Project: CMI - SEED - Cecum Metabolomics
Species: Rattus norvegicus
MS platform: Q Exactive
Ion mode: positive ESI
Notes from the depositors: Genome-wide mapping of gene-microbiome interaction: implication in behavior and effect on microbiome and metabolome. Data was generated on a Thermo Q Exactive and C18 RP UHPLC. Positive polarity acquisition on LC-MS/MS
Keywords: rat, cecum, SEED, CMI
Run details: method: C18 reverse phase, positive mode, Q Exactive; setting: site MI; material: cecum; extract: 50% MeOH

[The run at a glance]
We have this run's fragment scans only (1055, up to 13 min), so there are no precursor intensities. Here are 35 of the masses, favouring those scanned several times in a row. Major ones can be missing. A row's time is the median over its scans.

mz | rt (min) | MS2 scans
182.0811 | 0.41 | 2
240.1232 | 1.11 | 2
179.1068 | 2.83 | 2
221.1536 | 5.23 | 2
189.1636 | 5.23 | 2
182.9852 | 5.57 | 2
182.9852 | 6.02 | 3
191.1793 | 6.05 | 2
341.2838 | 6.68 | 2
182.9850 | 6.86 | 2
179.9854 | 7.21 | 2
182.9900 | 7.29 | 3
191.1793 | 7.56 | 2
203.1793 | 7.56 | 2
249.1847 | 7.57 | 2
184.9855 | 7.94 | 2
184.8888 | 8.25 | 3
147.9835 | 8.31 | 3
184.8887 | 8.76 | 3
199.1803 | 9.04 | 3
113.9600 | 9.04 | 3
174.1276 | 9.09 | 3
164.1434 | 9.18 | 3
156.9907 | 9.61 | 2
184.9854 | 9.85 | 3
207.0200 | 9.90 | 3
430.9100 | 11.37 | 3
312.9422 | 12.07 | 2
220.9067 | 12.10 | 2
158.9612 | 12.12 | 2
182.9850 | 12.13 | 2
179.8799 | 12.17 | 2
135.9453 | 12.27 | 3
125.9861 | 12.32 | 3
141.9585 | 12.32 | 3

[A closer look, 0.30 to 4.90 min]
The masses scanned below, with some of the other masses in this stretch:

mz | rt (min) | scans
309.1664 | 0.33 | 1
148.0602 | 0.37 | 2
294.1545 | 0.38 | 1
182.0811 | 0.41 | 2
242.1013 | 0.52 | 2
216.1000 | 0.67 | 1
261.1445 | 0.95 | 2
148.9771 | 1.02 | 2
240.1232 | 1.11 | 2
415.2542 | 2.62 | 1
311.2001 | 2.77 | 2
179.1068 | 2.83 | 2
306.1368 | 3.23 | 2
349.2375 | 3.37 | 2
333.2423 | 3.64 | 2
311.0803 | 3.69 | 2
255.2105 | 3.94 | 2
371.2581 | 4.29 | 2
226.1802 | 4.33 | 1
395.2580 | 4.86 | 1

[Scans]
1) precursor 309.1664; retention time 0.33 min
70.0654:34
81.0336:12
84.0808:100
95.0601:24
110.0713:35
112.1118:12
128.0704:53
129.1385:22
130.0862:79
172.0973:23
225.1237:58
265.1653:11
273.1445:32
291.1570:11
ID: C12H25N2O7+; most likely C12H24N2O7 as [M+H]+. No structure assigned.
Ranked candidates for C12H24N2O7 [M+H]+:
- fructosyl-lysine, NC(CCCCNCC(=O)C(O)C(O)C(O)CO)C(=O)O, p=0.28
- NCCCCC(NCC(=O)C(O)C(O)C(O)CO)C(=O)O, p=0.08
- NCCCCC(NCC1(O)OC(CO)C(O)C1O)C(=O)O, p=0.07
- e-Fructoselysine, NC(CCCCNCC1(O)OC(CO)C(O)C1O)C(=O)O, p=0.05
- Glucoselysine, NC(CCCCNC1C(O)OC(CO)C(O)C1O)C(=O)O, p=0.03
- not listed, p=0.49
Assigned peaks:
- 70.0654 C4H8N+
- 81.0336 C5H5O+
- 84.0808 C5H10N+
- 95.0601 C5H7N2+
- 112.1118 C7H14N+
- 128.0704 C6H10NO2+
- 129.1385 C7H17N2+
- 130.0862 C6H12NO2+
- 172.0973 C8H14NO3+
- 225.1237 C11H17N2O3+
- 273.1445 C12H21N2O5+

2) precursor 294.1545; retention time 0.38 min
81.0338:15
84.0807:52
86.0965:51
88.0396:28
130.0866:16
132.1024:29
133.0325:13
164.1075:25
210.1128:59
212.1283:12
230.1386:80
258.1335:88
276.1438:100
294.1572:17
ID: C12H23NO7, [M+H]+: CC(C)(C)C(N)C(=O)OCC(=O)C(O)C(O)C(O)CO or an isomer (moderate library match).
Assigned peaks:
- 84.0807 C5H10N+
- 86.0965 C5H12N+
- 132.1024 C6H14NO2+
- 164.1075 C10H14NO+
- 210.1128 C11H16NO3+
- 212.1283 C11H18NO3+
- 230.1386 C11H20NO4+
- 258.1335 C12H20NO5+
- 276.1438 C12H22NO6+
- 294.1572 precursor

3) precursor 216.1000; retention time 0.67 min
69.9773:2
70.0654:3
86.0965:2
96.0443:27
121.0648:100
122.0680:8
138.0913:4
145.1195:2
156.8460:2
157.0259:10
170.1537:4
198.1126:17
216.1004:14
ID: The ion is C11H15NNaO2+. Another ion of the same compound would help confirm this.
Assigned peaks:
- 96.0443 C5H6NO+
- 121.0648 C8H9O+
- 157.0259 C8H6NaO2+
- 216.1004 precursor

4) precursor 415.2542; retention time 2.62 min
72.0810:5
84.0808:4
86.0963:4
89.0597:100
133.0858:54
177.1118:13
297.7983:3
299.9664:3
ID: C18H38O10, seen as [M+H]+; assigned to Nonaethylene glycol, OCCOCCOCCOCCOCCOCCOCCOCCOCCO. Class: Organooxygen compounds.
Ranked candidates for C18H38O10 [M+H]+:
- Nonaethylene glycol, OCCOCCOCCOCCOCCOCCOCCOCCOCCO, p=0.91
- not listed, p=0.09
Assigned peaks:
- 89.0597 C4H9O2+
- 133.0858 C6H13O3+
- 177.1118 C8H17O4+

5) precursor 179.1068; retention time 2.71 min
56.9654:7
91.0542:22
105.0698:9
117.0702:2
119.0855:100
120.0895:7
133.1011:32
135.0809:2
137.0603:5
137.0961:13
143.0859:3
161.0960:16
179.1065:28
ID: The ion is C11H15O2+.
Assigned peaks:
- 91.0542 C7H7+
- 105.0698 C8H9+
- 119.0855 C9H11+
- 133.1011 C10H13+
- 137.0603 C8H9O2+
- 137.0961 C9H13O+
- 161.0960 C11H13O+
- 179.1065 precursor

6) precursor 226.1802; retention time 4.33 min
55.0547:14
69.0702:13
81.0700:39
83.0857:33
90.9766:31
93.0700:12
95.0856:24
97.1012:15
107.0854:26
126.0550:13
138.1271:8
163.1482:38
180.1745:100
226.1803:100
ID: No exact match. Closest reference: FA 13:1;O2 ([M+H-H2O]+ 227.1642), shifted by -0.9840 (+HN -O). That gives C13H24NO2+. Most simply O replaced by NH (such as acid to amide), position undetermined. The link is tentative.
Assigned peaks:
- 55.0547 C4H7+
- 69.0702 C5H9+
- 81.0700 C6H9+
- 83.0857 C6H11+
- 93.0700 C7H9+
- 95.0856 C7H11+
- 97.1012 C7H13+
- 107.0854 C8H11+
- 138.1271 C9H16N+
- 163.1482 C12H19+
- 180.1745 C12H22N+
- 226.1803 precursor

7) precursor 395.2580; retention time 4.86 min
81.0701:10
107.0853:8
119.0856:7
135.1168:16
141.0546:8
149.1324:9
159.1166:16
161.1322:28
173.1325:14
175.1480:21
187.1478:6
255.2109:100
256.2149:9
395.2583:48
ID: Best ion formula, uncertain: C26H35O3+. Another ion of the same compound would help confirm this.
Assigned peaks:
- 81.0701 C6H9+
- 107.0853 C8H11+
- 119.0856 C9H11+
- 135.1168 C10H15+
- 141.0546 C7H9O3+
- 149.1324 C11H17+
- 159.1166 C12H15+
- 161.1322 C12H17+
- 173.1325 C13H17+
- 175.1480 C13H19+
- 187.1478 C14H19+
- 255.2109 C19H27+
- 395.2583 precursor

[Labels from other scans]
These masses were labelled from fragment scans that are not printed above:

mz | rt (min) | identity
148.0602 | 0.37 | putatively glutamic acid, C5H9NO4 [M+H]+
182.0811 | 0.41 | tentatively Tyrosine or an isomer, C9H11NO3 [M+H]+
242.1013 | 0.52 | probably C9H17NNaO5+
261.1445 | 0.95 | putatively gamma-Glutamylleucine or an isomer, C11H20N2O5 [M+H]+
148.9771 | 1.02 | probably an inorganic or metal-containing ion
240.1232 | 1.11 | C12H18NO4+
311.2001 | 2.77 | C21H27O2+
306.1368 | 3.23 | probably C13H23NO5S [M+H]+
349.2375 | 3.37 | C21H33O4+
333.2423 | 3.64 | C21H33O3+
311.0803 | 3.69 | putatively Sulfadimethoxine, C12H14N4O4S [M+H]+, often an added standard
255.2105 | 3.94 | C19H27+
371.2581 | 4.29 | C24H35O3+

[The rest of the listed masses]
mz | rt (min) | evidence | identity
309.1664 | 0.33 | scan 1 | probably C12H24N2O7 [M+H]+
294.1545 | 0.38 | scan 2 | tentatively CC(C)(C)C(N)C(=O)OCC(=O)C(O)C(O)C(O)CO or an isomer, C12H23NO7 [M+H]+
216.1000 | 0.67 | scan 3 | probably C11H15NNaO2+
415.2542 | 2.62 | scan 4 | Nonaethylene glycol, C18H38O10 [M+H]+, usually a lab contaminant
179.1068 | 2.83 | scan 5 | C11H15O2+
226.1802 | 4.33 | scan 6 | C13H24NO2+
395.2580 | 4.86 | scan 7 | tentatively C26H35O3+